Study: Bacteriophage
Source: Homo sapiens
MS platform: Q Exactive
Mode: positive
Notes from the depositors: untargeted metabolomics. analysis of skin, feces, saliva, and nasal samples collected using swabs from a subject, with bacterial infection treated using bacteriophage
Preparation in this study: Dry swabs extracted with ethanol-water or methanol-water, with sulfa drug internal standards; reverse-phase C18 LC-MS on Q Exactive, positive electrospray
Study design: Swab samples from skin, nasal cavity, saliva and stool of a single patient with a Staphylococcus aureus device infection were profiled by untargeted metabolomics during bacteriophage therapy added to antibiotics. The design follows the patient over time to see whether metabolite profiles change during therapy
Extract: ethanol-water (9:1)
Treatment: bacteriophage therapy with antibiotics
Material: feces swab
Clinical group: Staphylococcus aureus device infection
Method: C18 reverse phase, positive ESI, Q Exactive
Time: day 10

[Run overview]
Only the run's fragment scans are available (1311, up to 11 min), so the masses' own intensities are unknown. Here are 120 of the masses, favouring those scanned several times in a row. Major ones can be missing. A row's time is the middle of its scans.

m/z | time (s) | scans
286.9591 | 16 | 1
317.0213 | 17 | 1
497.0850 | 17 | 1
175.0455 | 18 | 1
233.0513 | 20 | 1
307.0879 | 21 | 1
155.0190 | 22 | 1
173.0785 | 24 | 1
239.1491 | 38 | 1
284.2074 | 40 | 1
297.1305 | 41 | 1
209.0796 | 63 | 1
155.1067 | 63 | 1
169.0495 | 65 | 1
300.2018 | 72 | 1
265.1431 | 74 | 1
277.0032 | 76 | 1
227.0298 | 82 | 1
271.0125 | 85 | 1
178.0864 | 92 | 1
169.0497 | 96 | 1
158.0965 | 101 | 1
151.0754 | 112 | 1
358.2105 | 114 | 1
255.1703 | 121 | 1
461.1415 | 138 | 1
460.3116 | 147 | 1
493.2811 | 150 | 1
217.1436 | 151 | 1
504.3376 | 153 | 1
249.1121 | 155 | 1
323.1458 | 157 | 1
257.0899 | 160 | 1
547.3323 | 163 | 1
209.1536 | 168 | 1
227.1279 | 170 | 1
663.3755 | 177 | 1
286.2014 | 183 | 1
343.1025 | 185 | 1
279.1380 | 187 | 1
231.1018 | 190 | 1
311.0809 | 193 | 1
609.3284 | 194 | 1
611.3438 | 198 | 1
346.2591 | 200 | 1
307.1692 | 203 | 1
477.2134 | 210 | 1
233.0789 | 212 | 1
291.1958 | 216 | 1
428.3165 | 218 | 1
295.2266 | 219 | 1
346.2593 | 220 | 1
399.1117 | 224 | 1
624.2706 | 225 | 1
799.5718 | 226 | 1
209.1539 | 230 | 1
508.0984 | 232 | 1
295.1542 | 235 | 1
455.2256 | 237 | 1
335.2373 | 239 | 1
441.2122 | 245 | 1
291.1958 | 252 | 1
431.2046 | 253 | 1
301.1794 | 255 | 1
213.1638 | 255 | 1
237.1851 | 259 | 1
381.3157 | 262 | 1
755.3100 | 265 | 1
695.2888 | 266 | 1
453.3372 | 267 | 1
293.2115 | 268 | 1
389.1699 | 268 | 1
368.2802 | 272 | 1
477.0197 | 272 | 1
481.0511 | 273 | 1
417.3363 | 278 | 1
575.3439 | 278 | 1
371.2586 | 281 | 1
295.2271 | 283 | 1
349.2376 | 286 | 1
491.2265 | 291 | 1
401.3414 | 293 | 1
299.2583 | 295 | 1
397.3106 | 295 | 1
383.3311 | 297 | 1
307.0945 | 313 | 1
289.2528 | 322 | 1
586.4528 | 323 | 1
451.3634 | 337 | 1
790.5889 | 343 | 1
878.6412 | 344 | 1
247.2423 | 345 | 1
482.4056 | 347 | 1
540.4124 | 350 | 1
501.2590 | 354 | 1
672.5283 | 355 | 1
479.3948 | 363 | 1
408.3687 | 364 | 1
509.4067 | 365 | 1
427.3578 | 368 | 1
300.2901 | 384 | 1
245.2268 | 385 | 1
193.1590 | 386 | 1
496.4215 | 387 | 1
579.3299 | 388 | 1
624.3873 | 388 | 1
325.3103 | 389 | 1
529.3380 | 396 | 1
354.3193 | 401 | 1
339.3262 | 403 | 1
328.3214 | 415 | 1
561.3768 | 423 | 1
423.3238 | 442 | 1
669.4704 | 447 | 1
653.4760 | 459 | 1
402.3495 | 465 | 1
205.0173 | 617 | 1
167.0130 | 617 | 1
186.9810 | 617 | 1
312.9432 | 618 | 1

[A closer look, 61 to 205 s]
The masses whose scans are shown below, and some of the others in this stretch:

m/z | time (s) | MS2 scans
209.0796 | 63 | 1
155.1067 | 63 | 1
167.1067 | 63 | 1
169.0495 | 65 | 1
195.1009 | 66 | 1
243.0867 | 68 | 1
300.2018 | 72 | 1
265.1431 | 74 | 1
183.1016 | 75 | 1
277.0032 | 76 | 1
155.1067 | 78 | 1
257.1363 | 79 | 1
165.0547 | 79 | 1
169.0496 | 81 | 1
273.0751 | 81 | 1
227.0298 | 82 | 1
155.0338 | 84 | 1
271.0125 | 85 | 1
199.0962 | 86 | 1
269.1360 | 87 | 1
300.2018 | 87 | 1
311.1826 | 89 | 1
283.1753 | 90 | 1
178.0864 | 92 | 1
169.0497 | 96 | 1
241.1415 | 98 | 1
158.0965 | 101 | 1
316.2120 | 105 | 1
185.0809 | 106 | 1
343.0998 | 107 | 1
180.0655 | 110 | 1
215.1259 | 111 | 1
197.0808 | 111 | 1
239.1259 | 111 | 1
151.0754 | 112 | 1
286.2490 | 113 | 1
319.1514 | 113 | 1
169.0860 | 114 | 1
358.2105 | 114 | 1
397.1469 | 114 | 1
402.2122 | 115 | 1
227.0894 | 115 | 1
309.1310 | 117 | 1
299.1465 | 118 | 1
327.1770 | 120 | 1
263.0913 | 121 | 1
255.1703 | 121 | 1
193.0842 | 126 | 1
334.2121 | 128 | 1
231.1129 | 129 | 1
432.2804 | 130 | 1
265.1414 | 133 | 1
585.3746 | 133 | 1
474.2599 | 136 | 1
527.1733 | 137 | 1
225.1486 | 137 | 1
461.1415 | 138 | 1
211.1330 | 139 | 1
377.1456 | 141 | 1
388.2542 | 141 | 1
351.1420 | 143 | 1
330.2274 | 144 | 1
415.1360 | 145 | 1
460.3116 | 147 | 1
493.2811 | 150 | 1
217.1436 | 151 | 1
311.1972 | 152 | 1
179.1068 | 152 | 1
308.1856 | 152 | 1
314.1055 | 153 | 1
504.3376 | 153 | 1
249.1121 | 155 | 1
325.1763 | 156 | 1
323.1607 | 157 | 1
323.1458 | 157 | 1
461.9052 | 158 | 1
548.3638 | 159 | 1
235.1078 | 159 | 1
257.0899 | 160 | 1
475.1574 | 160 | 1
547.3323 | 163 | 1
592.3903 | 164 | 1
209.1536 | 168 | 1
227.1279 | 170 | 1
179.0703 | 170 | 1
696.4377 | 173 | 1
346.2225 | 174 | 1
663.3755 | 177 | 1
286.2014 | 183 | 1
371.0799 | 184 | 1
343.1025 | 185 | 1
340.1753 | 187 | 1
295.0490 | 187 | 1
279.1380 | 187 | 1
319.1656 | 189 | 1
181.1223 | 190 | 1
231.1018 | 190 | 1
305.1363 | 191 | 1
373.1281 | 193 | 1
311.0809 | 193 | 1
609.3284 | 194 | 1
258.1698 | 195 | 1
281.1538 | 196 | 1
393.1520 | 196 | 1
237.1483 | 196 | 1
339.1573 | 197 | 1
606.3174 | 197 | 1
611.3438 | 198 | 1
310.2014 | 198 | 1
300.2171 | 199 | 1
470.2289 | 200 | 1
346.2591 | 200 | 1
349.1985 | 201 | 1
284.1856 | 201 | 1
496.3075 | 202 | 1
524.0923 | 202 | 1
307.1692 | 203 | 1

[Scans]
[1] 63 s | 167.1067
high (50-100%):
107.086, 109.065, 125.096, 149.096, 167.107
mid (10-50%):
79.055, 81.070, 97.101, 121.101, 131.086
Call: Ion formula C10H15O2+; adduct and structure open. Confidence 1.00.
Assigned peaks:
- 79.055: C6H7+
- 81.070: C6H9+
- 97.101: C7H13+
- 107.086: C8H11+
- 109.065: C7H9O+
- 121.101: C9H13+
- 125.096: C8H13O+
- 131.086: C10H11+
- 149.096: C10H13O+
- 167.107: C10H15O2+ precursor

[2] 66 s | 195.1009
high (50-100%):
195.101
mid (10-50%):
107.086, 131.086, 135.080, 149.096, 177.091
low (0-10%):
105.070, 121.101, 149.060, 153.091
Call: Ion formula C11H15O3+; adduct and structure open. Confidence 1.00.
Assigned peaks:
- 105.070: C8H9+
- 107.086: C8H11+
- 121.101: C9H13+
- 131.086: C10H11+
- 135.080: C9H11O+
- 149.060: C9H9O2+
- 149.096: C10H13O+
- 153.091: C9H13O2+
- 177.091: C11H13O2+
- 195.101: C11H15O3+ precursor

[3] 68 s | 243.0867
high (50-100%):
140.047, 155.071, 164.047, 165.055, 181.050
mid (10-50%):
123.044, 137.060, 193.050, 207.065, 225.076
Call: Ion C11H15O6+, likely [M+H]+ of C11H14O6; structure open. Confidence 0.96.
Structure candidates for C11H14O6 [M+H]+, most likely first:
- 48% 2,3-dihydroxy-1-(4-hydroxy-3,5-dimethoxyphenyl)propan-1-one, COc1cc(C(=O)C(O)CO)cc(OC)c1O
- 4% methyl 2-hydroxy-2-(4-hydroxy-3,5-dimethoxyphenyl)acetate, COC(=O)C(O)c1cc(OC)c(O)c(OC)c1
- 48% none of these
Assigned peaks:
- 123.044: C7H7O2+
- 137.060: C8H9O2+
- 140.047: C7H8O3+•
- 155.071: C8H11O3+
- 164.047: C9H8O3+•
- 165.055: C9H9O3+
- 181.050: C9H9O4+
- 193.050: C10H9O4+
- 207.065: C11H11O4+
- 225.076: C11H13O5+

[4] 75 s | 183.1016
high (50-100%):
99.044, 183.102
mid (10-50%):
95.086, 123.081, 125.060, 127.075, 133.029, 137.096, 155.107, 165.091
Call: Ion formula C10H15O3+; adduct and structure open. Confidence 1.00.
Assigned peaks:
- 95.086: C7H11+
- 99.044: C5H7O2+
- 123.081: C8H11O+
- 125.060: C7H9O2+
- 127.075: C7H11O2+
- 137.096: C9H13O+
- 155.107: C9H15O2+
- 165.091: C10H13O2+
- 183.102: C10H15O3+ precursor

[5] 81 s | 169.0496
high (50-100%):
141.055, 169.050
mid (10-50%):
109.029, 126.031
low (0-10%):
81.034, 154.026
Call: Ion formula C8H9O4+; adduct and structure open. Confidence 1.00.
Assigned peaks:
- 81.034: C5H5O+
- 109.029: C6H5O2+
- 126.031: C6H6O3+•
- 141.055: C7H9O3+
- 169.050: C8H9O4+ precursor

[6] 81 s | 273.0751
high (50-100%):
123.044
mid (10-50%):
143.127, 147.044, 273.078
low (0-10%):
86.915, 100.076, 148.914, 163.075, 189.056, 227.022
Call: Ion formula C15H13O5+; adduct and structure open. Confidence 1.00.
Assigned peaks:
- 123.044: C7H7O2+
- 147.044: C9H7O2+
- 189.056: C11H9O3+
- 273.078: C15H13O5+ precursor

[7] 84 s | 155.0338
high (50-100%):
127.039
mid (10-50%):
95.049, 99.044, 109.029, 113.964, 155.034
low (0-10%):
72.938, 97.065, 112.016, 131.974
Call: Ion C7H7O4+, likely [M+H]+ of C7H6O4; structure open. Confidence 0.95.
Assigned peaks:
- 99.044: C5H7O2+
- 109.029: C6H5O2+
- 127.039: C6H7O3+
- 155.034: C7H7O4+ precursor

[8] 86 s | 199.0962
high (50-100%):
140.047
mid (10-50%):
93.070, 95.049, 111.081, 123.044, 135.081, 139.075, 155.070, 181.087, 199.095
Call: Ion C10H15O4+, likely [M+H]+ of C10H14O4; structure open. Confidence 0.84.
Assigned peaks:
- 93.070: C7H9+
- 95.049: C6H7O+
- 111.081: C7H11O+
- 123.044: C7H7O2+
- 135.081: C9H11O+
- 139.075: C8H11O2+
- 140.047: C7H8O3+•
- 155.070: C8H11O3+
- 181.087: C10H13O3+
- 199.095: C10H15O4+ precursor

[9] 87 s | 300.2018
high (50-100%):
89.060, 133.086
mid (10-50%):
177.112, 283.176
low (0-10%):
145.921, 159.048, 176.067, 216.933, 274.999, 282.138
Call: Best structure, with high confidence: Hexaethylene glycol, OCCOCCOCCOCCOCCOCCO (C12H26O7, [M+NH4]+). Confidence 0.93.
Structure candidates for C12H26O7 [M+NH4]+, most likely first:
- 93% Hexaethylene glycol, OCCOCCOCCOCCOCCOCCO
- 7% none of these
Assigned peaks:
- 89.060: C4H9O2+
- 133.086: C6H13O3+
- 283.176: C12H27O7+

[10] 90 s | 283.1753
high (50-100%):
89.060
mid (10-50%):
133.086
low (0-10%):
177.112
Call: Comes out with scan 9, and the two masses fit one molecule, C12H26O7, as [M+NH4]+ there and [M+H]+ here. Hexaethylene glycol, C12H26O7, [M+H]+, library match (level 2). SMILES OCCOCCOCCOCCOCCOCCO.
Assigned peaks:
- 89.060: C4H9O2+
- 133.086: C6H13O3+
- 177.112: C8H17O4+

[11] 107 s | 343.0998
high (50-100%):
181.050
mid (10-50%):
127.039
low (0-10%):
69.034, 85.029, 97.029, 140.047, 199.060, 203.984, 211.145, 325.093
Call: Formula candidates: C13H20NaO9+ 0.68. Top candidate: [M+Na]+ of C13H20O9. Under C13H20NaO9+: peaks explained: 199.060 C9H11O5+, 181.050 C9H9O4+, 127.039 C6H7O3+, 97.029 C5H5O2+, 85.029 C4H5O2+, 69.034 C4H5O+.

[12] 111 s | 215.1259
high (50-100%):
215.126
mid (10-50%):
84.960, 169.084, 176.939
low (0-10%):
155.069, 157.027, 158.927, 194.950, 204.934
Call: Likely inorganic or metal-containing ion. A better scan would help confirm this. Confidence 0.78.

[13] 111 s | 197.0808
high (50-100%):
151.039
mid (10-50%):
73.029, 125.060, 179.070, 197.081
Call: Tentatively beta-Hydroxypropiovanillone, COc1cc(C(=O)CCO)ccc1O (C10H12O4, [M+H]+). Confidence 0.57.
Structure candidates for C10H12O4 [M+H]+, most likely first:
- 57% beta-Hydroxypropiovanillone, COc1cc(C(=O)CCO)ccc1O
- 3% 3-hydroxy-1-(3-hydroxy-4-methoxyphenyl)propan-1-one, COc1ccc(C(=O)CCO)cc1O
- 40% none of these
Assigned peaks:
- 73.029: C3H5O2+
- 125.060: C7H9O2+
- 151.039: C8H7O3+
- 179.070: C10H11O3+
- 197.081: C10H13O4+ precursor

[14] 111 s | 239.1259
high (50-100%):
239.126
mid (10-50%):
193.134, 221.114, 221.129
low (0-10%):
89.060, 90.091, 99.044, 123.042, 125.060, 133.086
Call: Ion formula C11H20NaO4+; adduct and structure open. A better scan would help confirm this.

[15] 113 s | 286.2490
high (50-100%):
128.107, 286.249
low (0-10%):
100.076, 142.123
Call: Ion formula probably C15H32N3O2+. Confidence 0.64.
Structure candidates for C15H31N3O2 [M+H]+, most likely first:
- 11% CCCC(=O)NCCCCNCCCNC(=O)CCC (in silico)
- 4% CC(C)C(=O)NCCCCNCCCNC(=O)C(C)C (in silico)
- 85% none of these
Assigned peaks:
- 100.076: C5H10NO+
- 128.107: C7H14NO+
- 142.123: C8H16NO+
- 286.249: C15H32N3O2+ precursor

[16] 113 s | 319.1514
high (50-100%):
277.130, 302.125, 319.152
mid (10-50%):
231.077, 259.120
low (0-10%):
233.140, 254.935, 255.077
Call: Ion formula probably C14H19N6O3+. Confidence 0.77.
Assigned peaks:
- 231.077: C12H11N2O3+
- 233.140: C12H17N4O+
- 259.120: C13H15N4O2+
- 277.130: C13H17N4O3+
- 302.125: C14H16N5O3+
- 319.152: C14H19N6O3+ precursor

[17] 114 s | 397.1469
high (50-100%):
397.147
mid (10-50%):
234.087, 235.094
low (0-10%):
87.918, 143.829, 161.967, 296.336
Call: Ion formula probably C17H26NaO9+. Confidence 0.78.
Structure candidates for C17H26O9 [M+Na]+, most likely first:
- 20% Dihydrosyringin, COc1cc(CCCO)cc(OC)c1OC1OC(CO)C(O)C(O)C1O
- 11% CCC(O)c1cc(OC)c(OC2OC(CO)C(O)C(O)C2O)c(OC)c1
- 5% COc1cc(CCCO)cc(CO)c1OC1OC(CO)C(O)C(O)C1O
- 64% none of these
Assigned peaks:
- 234.087: C11H15NaO4+•
- 235.094: C11H16NaO4+
- 397.147: C17H26NaO9+ precursor

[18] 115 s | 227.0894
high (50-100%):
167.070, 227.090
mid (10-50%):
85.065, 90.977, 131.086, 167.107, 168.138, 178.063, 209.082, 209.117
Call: Low-mass fragments fit 85.065 C5H9O+.

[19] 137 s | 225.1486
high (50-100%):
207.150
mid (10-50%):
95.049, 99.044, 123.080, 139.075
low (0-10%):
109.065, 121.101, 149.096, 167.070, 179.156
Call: Ion C13H21O3+, likely [M+H]+ of C13H20O3; structure open.

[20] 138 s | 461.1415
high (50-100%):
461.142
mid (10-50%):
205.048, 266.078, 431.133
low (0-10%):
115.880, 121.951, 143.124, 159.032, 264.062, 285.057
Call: Ion formula C21H26NaO10+; adduct and structure open. A better scan would help confirm this.

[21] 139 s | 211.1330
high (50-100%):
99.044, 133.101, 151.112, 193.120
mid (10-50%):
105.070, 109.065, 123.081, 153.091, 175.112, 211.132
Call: [M+H]+ of C12H18O3, probably Jasmonic acid, CCC=CCC1C(=O)CCC1CC(=O)O. Confidence 0.78.
Structure candidates for C12H18O3 [M+H]+, most likely first:
- 78% Jasmonic acid, CCC=CCC1C(=O)CCC1CC(=O)O
- 22% none of these
Assigned peaks:
- 99.044: C5H7O2+
- 105.070: C8H9+
- 109.065: C7H9O+
- 123.081: C8H11O+
- 133.101: C10H13+
- 151.112: C10H15O+
- 153.091: C9H13O2+
- 175.112: C12H15O+
- 211.132: C12H19O3+ precursor

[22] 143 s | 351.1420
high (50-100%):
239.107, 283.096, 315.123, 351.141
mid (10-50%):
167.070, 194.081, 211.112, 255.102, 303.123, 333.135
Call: No confident match or formula.

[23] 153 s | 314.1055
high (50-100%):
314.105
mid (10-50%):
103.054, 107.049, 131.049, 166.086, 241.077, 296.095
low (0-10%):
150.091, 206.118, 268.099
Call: Ion C14H20NO5S+, likely [M+H]+ of C14H19NO5S; structure open. Confidence 0.76.
Assigned peaks:
- 103.054: C8H7+
- 107.049: C7H7O+
- 131.049: C9H7O+
- 150.091: C9H12NO+
- 166.086: C9H12NO2+
- 206.118: C12H16NO2+
- 241.077: C11H15NO3S+•
- 296.095: C14H18NO4S+
- 314.105: C14H20NO5S+ precursor

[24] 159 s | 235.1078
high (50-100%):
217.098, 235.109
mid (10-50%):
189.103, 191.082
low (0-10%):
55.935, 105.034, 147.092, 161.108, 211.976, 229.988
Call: Tentatively 4-(2-hydroxyethyl)-6,7-dimethyl-1H-quinoxaline-2,3-dione, Cc1cc2[nH]c(=O)c(=O)n(CCO)c2cc1C (C12H14N2O3, [M+H]+). Confidence 0.55.
Structure candidates for C12H14N2O3 [M+H]+, most likely first:
- 55% 4-(2-hydroxyethyl)-6,7-dimethyl-1H-quinoxaline-2,3-dione, Cc1cc2[nH]c(=O)c(=O)n(CCO)c2cc1C
- 45% none of these
Assigned peaks:
- 105.034: C7H5O+
- 147.092: C9H11N2+
- 161.108: C10H13N2+
- 189.103: C11H13N2O+
- 191.082: C10H11N2O2+
- 217.098: C12H13N2O2+
- 235.109: C12H15N2O3+ precursor

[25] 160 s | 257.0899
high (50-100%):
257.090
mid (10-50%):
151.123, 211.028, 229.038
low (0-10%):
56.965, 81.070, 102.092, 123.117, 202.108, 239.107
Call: Appears at about the same time as scan 24, and together they fit one molecule, C12H14N2O3, as [M+H]+ there and [M+Na]+ here. So this ion is probably C12H14N2NaO3+.

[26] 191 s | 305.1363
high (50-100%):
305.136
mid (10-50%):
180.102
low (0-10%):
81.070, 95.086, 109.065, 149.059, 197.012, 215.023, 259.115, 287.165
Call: Ion formula C15H22NaO5+; adduct and structure open. A better scan would help confirm this.

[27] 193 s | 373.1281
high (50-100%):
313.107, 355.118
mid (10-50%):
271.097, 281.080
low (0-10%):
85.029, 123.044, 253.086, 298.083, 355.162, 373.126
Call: Ion C20H21O7+, likely [M+H]+ of C20H20O7; structure open. Confidence 0.86.
Assigned peaks:
- 85.029: C4H5O2+
- 123.044: C7H7O2+
- 253.086: C16H13O3+
- 271.097: C16H15O4+
- 313.107: C18H17O5+
- 355.118: C20H19O6+
- 373.126: C20H21O7+ precursor

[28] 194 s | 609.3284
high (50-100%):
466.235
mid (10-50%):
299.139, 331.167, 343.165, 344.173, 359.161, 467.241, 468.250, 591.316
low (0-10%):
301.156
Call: Ion C33H45N4O7+, likely [M+H]+ of C33H44N4O7; structure open. Confidence 0.95.
Assigned peaks:
- 299.139: C17H19N2O3+
- 301.156: C17H21N2O3+
- 331.167: C18H23N2O4+
- 343.165: C19H23N2O4+
- 344.173: C19H24N2O4+•
- 359.161: C19H23N2O5+
- 466.235: C26H32N3O5+
- 467.241: C26H33N3O5+•
- 468.250: C26H34N3O5+

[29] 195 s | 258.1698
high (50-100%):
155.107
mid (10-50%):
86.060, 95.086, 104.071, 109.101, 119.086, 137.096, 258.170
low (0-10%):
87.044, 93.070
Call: Ion C13H24NO4+, likely [M+H]+ of C13H23NO4; structure open. Confidence 0.89.
Assigned peaks:
- 86.060: C4H8NO+
- 87.044: C4H7O2+
- 93.070: C7H9+
- 95.086: C7H11+
- 104.071: C4H10NO2+
- 109.101: C8H13+
- 119.086: C9H11+
- 137.096: C9H13O+
- 155.107: C9H15O2+
- 258.170: C13H24NO4+ precursor

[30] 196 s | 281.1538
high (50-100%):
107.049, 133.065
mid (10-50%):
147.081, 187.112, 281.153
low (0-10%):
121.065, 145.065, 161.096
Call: Ion formula C19H21O2+; adduct and structure open. Confidence 0.98.
Assigned peaks:
- 107.049: C7H7O+
- 121.065: C8H9O+
- 133.065: C9H9O+
- 145.065: C10H9O+
- 147.081: C10H11O+
- 161.096: C11H13O+
- 187.112: C13H15O+
- 281.153: C19H21O2+ precursor

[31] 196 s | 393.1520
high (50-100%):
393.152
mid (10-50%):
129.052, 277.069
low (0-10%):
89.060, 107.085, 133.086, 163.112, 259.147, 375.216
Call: Ion C18H26NaO8+, likely [M+Na]+ of C18H26O8; structure open. Confidence 0.95.
Structure candidates for C18H26O8 [M+Na]+, most likely first:
- 18% CCOCCOCCOC(=O)c1ccccc1C(=O)OCCOCCO (in silico)
- 82% none of these
Assigned peaks:
- 89.060: C4H9O2+
- 107.085: C8H11+
- 129.052: C4H10NaO3+
- 133.086: C6H13O3+
- 163.112: C11H15O+
- 277.069: C12H14NaO6+
- 393.152: C18H26NaO8+ precursor

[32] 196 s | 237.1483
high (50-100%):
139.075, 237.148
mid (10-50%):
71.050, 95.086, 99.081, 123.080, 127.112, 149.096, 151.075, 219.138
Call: Ion formula C14H21O3+; adduct and structure open. Confidence 1.00.
Assigned peaks:
- 71.050: C4H7O+
- 95.086: C7H11+
- 99.081: C6H11O+
- 123.080: C8H11O+
- 127.112: C8H15O+
- 139.075: C8H11O2+
- 149.096: C10H13O+
- 151.075: C9H11O2+
- 219.138: C14H19O2+
- 237.148: C14H21O3+ precursor

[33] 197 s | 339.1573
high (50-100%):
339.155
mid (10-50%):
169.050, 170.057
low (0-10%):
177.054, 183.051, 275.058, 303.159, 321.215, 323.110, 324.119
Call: Formula candidates: C14H28O7P+ 0.19. Low-mass fragments fit 169.050 C8H9O4+.

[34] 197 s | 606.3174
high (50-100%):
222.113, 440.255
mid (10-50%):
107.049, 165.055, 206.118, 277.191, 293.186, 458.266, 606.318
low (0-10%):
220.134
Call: Formula candidates: C34H44N3O7+ 0.20. Low-mass fragments fit 107.049 C7H7O+.

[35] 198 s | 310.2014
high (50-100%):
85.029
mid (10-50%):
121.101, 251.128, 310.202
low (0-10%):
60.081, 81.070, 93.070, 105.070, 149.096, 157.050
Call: acylcarnitine; CAR 10:3; C17H27NO4; [M+H]+. The chain is known only by its carbons and double bonds.
Assigned peaks:
- 60.081: C3H10N+
- 81.070: C6H9+
- 85.029: C4H5O2+
- 93.070: C7H9+
- 105.070: C8H9+
- 121.101: C9H13+
- 149.096: C10H13O+
- 157.050: C7H9O4+
- 251.128: C14H19O4+
- 310.202: C17H28NO4+ precursor

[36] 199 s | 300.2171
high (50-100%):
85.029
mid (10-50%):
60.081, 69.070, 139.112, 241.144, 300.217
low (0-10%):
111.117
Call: Lipid: CAR 9:1 (C16H29NO4, [M+H]+).
Assigned peaks:
- 60.081: C3H10N+
- 69.070: C5H9+
- 85.029: C4H5O2+
- 111.117: C8H15+
- 139.112: C9H15O+
- 241.144: C13H21O4+
- 300.217: C16H30NO4+ precursor

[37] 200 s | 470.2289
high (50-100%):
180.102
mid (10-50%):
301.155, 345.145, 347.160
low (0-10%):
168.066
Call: Formula candidates: C25H32N3O6+ 0.70. Top candidate: [M+H]+ of C25H31N3O6. Under C25H32N3O6+: assigned product ions: 347.160 C18H23N2O5+, 345.145 C18H21N2O5+, 301.155 C17H21N2O3+, 180.102 C10H14NO2+, 168.066 C8H10NO3+.

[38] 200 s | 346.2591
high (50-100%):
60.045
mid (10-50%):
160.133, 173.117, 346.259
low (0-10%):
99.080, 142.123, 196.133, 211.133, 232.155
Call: Ion formula probably C18H36NO5+. A better scan would help confirm this. Confidence 0.88.
Assigned peaks:
- 99.080: C6H11O+
- 160.133: C8H18NO2+
- 173.117: C9H17O3+
- 232.155: C11H22NO4+
- 346.259: C18H36NO5+ precursor

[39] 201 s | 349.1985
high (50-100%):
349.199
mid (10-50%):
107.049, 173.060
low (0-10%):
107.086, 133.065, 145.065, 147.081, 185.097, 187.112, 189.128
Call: Formula candidates: C16H33N2O2S2+ 0.09. Low-mass fragments fit 107.086 C8H11+, 107.049 C7H7O+.

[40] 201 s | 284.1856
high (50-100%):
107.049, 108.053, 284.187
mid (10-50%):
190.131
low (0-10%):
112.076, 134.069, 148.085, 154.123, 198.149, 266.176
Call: Ion formula probably C15H26NO4+. Confidence 0.65.
Assigned peaks:
- 107.049: C7H7O+
- 112.076: C6H10NO+
- 154.123: C9H16NO+
- 198.149: C11H20NO2+
- 266.176: C15H24NO3+
- 284.187: C15H26NO4+ precursor

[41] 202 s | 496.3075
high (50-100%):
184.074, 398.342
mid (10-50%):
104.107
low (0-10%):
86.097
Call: Low-mass fragments fit 104.107 C5H14NO+, 86.097 C5H12N+.

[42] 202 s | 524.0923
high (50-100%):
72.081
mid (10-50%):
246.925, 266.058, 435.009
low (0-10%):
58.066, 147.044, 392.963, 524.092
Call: Formula candidates: C20H24NNaO12P+ 0.12. Low-mass fragments fit 72.081 C4H10N+, 58.066 C3H8N+.

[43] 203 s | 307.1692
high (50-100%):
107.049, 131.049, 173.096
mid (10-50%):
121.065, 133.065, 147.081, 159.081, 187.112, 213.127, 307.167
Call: Ion formula C21H23O2+; adduct and structure open. Confidence 0.98.
Assigned peaks:
- 107.049: C7H7O+
- 121.065: C8H9O+
- 131.049: C9H7O+
- 133.065: C9H9O+
- 147.081: C10H11O+
- 159.081: C11H11O+
- 173.096: C12H13O+
- 187.112: C13H15O+
- 213.127: C15H17O+
- 307.167: C21H23O2+ precursor

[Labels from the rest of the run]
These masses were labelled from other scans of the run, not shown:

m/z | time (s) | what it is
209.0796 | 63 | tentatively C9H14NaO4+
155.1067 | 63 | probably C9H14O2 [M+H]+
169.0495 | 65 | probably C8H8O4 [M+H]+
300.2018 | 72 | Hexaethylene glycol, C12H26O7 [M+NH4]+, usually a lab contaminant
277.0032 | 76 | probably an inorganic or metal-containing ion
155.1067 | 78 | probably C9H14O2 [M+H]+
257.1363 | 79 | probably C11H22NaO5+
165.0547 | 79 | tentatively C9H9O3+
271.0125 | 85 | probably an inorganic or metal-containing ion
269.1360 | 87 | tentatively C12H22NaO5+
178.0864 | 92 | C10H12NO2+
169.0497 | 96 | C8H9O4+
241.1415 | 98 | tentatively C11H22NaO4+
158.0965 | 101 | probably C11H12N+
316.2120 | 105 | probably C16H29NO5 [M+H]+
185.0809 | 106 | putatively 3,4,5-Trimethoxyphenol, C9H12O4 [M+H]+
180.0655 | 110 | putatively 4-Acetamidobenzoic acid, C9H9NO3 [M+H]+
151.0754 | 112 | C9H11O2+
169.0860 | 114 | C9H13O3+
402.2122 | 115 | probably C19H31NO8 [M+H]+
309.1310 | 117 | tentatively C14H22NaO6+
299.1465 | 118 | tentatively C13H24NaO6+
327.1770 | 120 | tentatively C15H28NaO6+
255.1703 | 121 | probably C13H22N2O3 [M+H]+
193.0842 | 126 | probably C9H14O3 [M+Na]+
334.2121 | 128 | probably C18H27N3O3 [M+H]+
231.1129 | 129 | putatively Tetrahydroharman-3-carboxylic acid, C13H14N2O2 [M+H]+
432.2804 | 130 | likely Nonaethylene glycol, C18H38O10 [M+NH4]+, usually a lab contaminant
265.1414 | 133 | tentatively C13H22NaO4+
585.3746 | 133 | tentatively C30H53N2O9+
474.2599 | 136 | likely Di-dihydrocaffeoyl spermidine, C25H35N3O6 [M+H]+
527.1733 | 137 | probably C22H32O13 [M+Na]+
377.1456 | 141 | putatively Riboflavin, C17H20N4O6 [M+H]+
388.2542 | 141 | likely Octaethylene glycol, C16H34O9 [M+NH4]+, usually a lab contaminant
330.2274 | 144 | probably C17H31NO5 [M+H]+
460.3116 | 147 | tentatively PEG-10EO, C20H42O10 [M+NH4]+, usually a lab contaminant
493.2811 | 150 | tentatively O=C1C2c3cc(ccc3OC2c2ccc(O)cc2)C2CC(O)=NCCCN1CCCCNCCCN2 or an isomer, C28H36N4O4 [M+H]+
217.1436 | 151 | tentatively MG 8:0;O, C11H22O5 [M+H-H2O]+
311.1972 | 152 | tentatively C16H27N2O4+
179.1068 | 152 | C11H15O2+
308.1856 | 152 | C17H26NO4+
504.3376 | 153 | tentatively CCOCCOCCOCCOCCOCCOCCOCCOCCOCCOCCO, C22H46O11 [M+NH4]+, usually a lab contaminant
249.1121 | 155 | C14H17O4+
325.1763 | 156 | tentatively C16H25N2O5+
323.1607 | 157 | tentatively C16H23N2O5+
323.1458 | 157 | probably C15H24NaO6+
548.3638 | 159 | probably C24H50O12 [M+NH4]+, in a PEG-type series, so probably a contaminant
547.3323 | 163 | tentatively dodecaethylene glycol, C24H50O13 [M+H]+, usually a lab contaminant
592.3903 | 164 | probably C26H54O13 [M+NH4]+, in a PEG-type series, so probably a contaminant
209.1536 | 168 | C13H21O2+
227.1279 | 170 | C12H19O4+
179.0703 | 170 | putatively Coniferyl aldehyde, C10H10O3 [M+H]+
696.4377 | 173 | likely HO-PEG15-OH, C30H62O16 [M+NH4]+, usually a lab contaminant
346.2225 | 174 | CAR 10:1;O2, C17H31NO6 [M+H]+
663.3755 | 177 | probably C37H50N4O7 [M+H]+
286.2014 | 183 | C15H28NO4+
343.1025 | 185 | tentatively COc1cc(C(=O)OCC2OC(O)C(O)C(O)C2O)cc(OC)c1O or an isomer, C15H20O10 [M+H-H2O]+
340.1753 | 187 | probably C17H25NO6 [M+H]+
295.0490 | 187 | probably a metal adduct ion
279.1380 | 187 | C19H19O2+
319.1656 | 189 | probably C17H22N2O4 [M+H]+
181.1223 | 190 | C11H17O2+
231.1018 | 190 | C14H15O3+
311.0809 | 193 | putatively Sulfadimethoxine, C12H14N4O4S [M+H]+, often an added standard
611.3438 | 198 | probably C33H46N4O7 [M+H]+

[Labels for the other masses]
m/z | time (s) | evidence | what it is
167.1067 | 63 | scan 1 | C10H15O2+
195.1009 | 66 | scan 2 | C11H15O3+
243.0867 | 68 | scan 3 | probably C11H14O6 [M+H]+
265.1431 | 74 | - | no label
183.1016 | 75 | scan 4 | C10H15O3+
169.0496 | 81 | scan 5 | C8H9O4+
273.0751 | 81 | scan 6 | C15H13O5+
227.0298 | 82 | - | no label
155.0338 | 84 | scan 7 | probably C7H6O4 [M+H]+
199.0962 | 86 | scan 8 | probably C10H14O4 [M+H]+
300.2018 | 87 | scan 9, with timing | probably [M+NH4]+ of the molecule that gives 283.1753 (putatively Hexaethylene glycol), usually a lab contaminant
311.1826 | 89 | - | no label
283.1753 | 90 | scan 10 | putatively Hexaethylene glycol, C12H26O7 [M+H]+, usually a lab contaminant
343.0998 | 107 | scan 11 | no label
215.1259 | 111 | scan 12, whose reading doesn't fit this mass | no label
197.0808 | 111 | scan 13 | tentatively beta-Hydroxypropiovanillone, C10H12O4 [M+H]+
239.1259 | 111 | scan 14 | probably C11H20NaO4+
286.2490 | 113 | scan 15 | tentatively C15H32N3O2+
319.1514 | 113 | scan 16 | tentatively C14H19N6O3+
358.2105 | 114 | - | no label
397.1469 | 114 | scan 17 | tentatively C17H26NaO9+
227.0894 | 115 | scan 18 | no label
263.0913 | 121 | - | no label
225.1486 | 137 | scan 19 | probably C13H20O3 [M+H]+
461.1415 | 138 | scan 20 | probably C21H26NaO10+
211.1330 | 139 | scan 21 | likely Jasmonic acid, C12H18O3 [M+H]+
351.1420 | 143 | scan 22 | no label
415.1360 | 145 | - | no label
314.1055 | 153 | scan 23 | probably C14H19NO5S [M+H]+
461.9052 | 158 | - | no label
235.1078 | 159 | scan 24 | tentatively 4-(2-hydroxyethyl)-6,7-dimethyl-1H-quinoxaline-2,3-dione, C12H14N2O3 [M+H]+
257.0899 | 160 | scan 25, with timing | probably [M+Na]+ of the molecule that gives 235.1078 (C12H14N2O3)
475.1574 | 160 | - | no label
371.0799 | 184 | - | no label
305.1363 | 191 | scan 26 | probably C15H22NaO5+
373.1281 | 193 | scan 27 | probably C20H20O7 [M+H]+
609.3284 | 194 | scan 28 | probably C33H44N4O7 [M+H]+
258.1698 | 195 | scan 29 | probably C13H23NO4 [M+H]+
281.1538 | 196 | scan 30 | C19H21O2+
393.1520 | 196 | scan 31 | probably C18H26O8 [M+Na]+
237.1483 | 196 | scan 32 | C14H21O3+
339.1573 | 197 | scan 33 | no label
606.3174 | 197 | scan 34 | no label
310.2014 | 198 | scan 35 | CAR 10:3, C17H27NO4 [M+H]+
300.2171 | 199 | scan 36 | CAR 9:1, C16H29NO4 [M+H]+
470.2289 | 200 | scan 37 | no label
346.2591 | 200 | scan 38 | tentatively C18H36NO5+
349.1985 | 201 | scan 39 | no label
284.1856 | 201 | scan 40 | tentatively C15H26NO4+
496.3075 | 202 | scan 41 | no label
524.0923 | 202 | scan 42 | no label
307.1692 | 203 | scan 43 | C21H23O2+

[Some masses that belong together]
- At 90 s, 2 masses probably come from one molecule, putatively Hexaethylene glycol (C12H26O7), usually a lab contaminant: 283.1753 [M+H]+ and 300.2018 [M+NH4]+.
- At 159 s, 2 masses probably come from one molecule, tentatively 4-(2-hydroxyethyl)-6,7-dimethyl-1H-quinoxaline-2,3-dione (C12H14N2O3): 235.1078 [M+H]+ and 257.0899 [M+Na]+.